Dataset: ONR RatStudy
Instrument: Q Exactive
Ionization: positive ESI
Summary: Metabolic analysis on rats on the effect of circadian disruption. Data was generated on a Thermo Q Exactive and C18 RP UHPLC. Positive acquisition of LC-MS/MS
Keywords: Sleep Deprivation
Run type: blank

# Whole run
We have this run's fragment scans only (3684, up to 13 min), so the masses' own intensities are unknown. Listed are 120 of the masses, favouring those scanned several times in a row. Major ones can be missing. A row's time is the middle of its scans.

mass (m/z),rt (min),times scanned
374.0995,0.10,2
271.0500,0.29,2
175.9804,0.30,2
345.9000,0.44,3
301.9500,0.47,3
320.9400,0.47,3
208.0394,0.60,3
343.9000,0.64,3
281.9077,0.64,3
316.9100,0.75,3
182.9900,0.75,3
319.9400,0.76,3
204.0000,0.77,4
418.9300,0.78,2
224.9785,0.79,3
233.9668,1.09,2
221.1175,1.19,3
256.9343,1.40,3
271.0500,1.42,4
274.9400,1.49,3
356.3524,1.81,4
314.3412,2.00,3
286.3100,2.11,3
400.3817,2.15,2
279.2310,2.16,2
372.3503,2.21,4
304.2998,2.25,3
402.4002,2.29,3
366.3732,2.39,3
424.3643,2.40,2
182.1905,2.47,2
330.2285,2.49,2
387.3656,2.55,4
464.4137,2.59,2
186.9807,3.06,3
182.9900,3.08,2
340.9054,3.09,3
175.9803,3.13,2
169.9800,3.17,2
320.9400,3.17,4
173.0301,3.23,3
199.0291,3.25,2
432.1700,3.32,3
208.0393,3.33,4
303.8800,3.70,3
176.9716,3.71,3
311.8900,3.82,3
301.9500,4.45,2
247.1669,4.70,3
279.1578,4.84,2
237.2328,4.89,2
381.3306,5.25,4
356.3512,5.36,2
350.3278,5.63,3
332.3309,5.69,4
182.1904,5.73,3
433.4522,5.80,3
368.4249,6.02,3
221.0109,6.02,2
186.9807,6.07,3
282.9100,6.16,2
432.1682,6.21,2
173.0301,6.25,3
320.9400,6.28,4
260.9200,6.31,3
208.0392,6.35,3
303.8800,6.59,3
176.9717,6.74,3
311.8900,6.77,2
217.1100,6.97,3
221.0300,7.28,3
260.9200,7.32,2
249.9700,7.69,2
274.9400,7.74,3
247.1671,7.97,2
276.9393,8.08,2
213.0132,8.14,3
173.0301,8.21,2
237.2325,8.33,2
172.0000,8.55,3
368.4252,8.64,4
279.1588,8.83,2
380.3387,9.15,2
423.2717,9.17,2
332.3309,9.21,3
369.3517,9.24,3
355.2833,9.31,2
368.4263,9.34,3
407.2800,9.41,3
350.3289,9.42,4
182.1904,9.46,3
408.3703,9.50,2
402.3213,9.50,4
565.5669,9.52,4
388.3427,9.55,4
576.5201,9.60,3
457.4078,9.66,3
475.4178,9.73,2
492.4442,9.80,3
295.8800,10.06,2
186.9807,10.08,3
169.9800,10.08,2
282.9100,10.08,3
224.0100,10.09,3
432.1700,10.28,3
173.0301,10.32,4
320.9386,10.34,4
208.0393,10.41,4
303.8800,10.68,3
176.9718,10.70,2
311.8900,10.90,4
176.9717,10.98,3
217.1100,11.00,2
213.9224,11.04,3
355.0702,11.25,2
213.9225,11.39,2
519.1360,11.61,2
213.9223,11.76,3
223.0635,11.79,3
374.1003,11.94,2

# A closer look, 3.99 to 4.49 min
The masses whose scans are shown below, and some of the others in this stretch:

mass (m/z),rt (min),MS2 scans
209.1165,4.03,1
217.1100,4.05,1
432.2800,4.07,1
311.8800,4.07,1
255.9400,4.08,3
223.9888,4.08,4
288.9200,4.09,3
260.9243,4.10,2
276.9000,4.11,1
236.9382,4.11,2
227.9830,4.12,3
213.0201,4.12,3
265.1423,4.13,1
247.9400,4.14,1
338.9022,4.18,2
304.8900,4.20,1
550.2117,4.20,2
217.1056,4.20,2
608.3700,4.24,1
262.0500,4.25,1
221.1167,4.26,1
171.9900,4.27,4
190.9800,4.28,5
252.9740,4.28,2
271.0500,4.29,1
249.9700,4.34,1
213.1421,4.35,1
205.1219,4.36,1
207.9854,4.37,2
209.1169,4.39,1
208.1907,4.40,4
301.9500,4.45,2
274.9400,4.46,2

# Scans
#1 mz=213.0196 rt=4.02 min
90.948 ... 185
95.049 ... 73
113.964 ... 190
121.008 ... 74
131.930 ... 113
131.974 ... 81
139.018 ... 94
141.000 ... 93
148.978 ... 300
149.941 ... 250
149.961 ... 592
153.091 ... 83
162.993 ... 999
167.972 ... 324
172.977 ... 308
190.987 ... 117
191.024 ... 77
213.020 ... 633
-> Formula: undetermined. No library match.

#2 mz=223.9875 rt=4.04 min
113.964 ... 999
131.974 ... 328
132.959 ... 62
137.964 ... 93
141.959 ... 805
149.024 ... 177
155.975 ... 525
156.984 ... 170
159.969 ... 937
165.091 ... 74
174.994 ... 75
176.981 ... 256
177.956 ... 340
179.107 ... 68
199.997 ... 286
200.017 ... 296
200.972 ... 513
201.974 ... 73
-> Likely inorganic or metal-containing ion.

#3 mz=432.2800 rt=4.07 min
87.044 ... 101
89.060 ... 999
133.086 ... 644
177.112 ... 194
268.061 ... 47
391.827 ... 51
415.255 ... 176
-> Likely Nonaethylene glycol, OCCOCCOCCOCCOCCOCCOCCOCCOCCO (C18H38O10, [M+NH4]+). Class: Organooxygen compounds.
Chance of each structure for C18H38O10 [M+NH4]+: Nonaethylene glycol, OCCOCCOCCOCCOCCOCCOCCOCCOCCO 0.86 | none of these 0.14
Peak formulas, by exact mass: 415.255 = C18H39O10+ (NH3 lost) | 177.112 = C8H17O4+ (*CCOCCOCCOCCO) | 133.086 = C6H13O3+ (*CCOCCOCCO) | 89.060 = C4H9O2+ (*CCOCCO) | 87.044 = C4H7O2+

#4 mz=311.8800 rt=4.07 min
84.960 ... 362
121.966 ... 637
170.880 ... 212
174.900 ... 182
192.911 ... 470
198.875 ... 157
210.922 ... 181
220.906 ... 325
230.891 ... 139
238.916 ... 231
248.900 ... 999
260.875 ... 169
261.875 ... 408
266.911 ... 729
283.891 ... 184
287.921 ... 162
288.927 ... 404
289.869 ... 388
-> Likely inorganic or metal-containing ion.

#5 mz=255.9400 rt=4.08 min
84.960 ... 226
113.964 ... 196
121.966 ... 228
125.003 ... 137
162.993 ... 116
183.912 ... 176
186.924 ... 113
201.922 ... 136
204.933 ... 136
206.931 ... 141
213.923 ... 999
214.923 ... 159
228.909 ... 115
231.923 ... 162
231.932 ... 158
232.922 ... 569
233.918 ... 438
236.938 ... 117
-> Likely inorganic or metal-containing ion.

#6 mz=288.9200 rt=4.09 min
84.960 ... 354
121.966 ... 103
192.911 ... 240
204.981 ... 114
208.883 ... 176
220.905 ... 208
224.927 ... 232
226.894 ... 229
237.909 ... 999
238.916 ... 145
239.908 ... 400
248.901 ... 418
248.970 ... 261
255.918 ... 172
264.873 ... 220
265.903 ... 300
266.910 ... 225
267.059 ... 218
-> Likely inorganic or metal-containing ion.

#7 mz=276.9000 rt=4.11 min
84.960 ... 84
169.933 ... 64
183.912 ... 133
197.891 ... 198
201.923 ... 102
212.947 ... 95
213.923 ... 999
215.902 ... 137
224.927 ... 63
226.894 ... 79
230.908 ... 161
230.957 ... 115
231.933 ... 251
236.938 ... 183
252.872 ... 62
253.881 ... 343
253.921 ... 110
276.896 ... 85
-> Likely inorganic or metal-containing ion.

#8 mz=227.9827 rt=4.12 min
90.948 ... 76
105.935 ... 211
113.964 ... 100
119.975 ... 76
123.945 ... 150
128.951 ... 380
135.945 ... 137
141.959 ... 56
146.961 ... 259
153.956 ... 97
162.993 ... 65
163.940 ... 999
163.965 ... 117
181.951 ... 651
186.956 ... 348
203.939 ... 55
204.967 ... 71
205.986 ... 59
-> Likely inorganic or metal-containing ion.

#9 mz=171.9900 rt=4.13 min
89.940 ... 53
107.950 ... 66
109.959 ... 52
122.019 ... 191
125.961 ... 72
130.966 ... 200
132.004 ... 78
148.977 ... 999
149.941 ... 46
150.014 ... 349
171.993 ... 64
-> Probably not a sample metabolite as such: iron adduct ion, FeC2H9N2O2Na+.

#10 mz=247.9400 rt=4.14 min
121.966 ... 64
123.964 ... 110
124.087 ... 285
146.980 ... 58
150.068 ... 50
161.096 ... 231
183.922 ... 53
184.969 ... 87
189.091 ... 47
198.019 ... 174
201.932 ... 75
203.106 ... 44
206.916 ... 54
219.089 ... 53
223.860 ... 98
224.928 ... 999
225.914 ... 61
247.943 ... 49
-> Likely inorganic or metal-containing ion.

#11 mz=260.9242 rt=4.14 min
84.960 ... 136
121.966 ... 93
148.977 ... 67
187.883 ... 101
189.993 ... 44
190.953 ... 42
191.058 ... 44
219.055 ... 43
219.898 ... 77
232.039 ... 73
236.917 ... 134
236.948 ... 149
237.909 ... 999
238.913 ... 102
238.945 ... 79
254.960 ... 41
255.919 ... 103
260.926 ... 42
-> Likely inorganic or metal-containing ion. This scan alone may not settle the call.

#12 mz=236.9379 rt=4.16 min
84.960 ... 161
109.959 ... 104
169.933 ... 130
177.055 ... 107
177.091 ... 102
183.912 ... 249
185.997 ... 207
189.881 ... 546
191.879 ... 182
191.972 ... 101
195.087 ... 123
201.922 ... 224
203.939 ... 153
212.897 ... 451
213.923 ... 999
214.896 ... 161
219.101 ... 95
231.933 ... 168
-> Likely inorganic or metal-containing ion.

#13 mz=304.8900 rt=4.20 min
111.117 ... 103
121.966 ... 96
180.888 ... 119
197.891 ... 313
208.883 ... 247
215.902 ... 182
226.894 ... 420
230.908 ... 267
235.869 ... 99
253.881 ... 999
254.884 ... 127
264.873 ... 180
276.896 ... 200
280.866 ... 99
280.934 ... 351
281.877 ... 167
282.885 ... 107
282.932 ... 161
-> Likely inorganic or metal-containing ion.

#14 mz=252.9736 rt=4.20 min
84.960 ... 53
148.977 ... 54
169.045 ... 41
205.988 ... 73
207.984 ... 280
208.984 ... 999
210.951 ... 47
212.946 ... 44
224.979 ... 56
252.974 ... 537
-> Likely inorganic or metal-containing ion.

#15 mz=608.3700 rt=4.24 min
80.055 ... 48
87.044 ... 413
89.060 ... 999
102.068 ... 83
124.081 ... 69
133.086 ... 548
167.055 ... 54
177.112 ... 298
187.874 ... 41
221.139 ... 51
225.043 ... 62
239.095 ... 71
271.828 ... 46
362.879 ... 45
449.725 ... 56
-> Formula: undetermined. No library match.

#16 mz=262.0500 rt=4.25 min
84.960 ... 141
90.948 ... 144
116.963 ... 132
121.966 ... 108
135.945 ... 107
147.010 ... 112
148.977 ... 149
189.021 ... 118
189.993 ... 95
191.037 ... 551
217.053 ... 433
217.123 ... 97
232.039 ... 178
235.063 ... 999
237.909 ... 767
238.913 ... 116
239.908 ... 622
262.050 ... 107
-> Losses from the precursor: CH2O to 232.039. Formula: undetermined. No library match.

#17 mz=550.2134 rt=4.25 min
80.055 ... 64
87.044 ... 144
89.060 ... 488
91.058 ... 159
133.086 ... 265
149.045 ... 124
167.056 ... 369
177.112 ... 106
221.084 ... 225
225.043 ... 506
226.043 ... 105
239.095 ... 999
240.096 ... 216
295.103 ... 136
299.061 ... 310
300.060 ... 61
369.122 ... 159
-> Likely siloxane background ion.

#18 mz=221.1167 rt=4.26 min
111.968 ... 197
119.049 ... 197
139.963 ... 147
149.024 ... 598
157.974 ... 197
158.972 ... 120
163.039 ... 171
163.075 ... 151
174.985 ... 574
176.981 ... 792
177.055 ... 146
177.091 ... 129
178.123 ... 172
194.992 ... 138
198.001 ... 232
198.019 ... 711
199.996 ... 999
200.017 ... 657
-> Ion formula probably C13H17O3+. Some main peaks are unassigned, so the spectrum may be mixed.

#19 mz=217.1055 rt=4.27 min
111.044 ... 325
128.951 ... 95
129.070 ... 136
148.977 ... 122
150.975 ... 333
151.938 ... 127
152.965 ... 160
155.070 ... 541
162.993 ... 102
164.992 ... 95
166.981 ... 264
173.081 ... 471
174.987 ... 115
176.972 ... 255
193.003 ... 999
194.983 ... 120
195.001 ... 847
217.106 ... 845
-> Ion formula probably C10H17O5+. Some main peaks are unassigned, so the spectrum may be mixed.

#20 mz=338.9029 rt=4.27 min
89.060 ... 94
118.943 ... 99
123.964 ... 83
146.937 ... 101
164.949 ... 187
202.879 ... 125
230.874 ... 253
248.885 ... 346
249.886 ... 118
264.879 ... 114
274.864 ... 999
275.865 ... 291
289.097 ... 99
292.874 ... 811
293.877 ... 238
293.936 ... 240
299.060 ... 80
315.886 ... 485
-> Likely inorganic or metal-containing ion.

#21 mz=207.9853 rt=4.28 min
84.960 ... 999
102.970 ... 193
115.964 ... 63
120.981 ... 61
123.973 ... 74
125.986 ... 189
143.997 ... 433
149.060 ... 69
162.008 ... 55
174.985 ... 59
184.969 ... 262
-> Likely inorganic or metal-containing ion.

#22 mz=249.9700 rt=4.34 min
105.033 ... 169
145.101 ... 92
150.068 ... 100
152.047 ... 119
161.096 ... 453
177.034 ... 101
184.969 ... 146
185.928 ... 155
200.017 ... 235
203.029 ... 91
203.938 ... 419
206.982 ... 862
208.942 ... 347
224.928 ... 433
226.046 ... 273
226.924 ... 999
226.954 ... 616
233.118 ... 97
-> Likely inorganic or metal-containing ion.

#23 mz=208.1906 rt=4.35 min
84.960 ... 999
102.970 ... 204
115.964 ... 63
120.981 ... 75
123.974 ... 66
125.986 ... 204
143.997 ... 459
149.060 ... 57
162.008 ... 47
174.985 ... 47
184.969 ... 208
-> Ion formula probably C10H26NO3+. This spectrum alone may not be enough to confirm it. Some main peaks are unassigned, so the spectrum may be mixed.

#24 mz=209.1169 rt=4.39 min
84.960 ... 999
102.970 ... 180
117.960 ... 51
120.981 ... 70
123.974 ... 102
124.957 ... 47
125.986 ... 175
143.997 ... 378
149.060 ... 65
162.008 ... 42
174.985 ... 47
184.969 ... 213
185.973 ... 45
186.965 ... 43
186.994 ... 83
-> Ion formula probably C12H17O3+. This spectrum alone may not be enough to confirm it. Some main peaks are unassigned, so the spectrum may be mixed.

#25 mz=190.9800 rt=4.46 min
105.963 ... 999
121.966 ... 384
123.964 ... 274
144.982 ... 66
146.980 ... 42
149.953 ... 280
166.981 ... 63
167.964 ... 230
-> Likely inorganic or metal-containing ion.

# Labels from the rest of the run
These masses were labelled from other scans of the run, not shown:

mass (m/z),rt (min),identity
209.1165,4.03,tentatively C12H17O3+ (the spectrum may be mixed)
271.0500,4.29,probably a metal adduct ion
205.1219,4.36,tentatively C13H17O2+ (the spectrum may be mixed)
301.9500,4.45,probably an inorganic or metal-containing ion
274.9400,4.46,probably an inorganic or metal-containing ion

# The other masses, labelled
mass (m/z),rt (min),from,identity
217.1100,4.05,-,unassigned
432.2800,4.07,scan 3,"likely Nonaethylene glycol, C18H38O10 [M+NH4]+, usually a lab contaminant"
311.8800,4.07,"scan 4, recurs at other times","probably an inorganic or metal-containing ion (perhaps background, or a peak's tail)"
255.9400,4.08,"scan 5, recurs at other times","probably an inorganic or metal-containing ion (perhaps background, or a peak's tail)"
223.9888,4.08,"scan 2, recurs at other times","probably an inorganic or metal-containing ion (perhaps background, or a peak's tail)"
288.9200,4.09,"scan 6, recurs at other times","probably an inorganic or metal-containing ion (perhaps background, or a peak's tail)"
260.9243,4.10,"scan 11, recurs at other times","probably an inorganic or metal-containing ion (perhaps background, or a peak's tail)"
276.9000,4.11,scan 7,probably an inorganic or metal-containing ion
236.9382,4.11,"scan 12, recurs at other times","probably an inorganic or metal-containing ion (perhaps background, or a peak's tail)"
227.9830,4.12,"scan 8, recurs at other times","probably an inorganic or metal-containing ion (perhaps background, or a peak's tail)"
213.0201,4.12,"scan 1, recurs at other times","unassigned (perhaps background, or a peak's tail)"
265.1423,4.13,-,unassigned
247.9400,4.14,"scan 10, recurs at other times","probably an inorganic or metal-containing ion (perhaps background, or a peak's tail)"
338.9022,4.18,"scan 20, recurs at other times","probably an inorganic or metal-containing ion (perhaps background, or a peak's tail)"
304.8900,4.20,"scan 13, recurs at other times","probably an inorganic or metal-containing ion (perhaps background, or a peak's tail)"
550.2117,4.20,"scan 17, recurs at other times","probably a siloxane background ion (perhaps background, or a peak's tail)"
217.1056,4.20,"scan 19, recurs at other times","tentatively C10H17O5+ (the spectrum may be mixed) (perhaps background, or a peak's tail)"
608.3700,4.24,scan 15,unassigned
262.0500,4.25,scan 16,unassigned
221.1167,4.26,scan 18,tentatively C13H17O3+ (the spectrum may be mixed)
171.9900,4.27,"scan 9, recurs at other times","probably an iron adduct ion (perhaps background, or a peak's tail)"
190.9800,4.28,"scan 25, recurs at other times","probably an inorganic or metal-containing ion (perhaps background, or a peak's tail)"
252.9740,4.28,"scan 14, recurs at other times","probably an inorganic or metal-containing ion (perhaps background, or a peak's tail)"
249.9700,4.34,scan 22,probably an inorganic or metal-containing ion
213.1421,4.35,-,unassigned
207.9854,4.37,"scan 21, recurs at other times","probably an inorganic or metal-containing ion (perhaps background, or a peak's tail)"
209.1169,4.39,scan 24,tentatively C12H17O3+ (the spectrum may be mixed)
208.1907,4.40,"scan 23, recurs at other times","tentatively C10H26NO3+ (the spectrum may be mixed) (perhaps background, or a peak's tail)"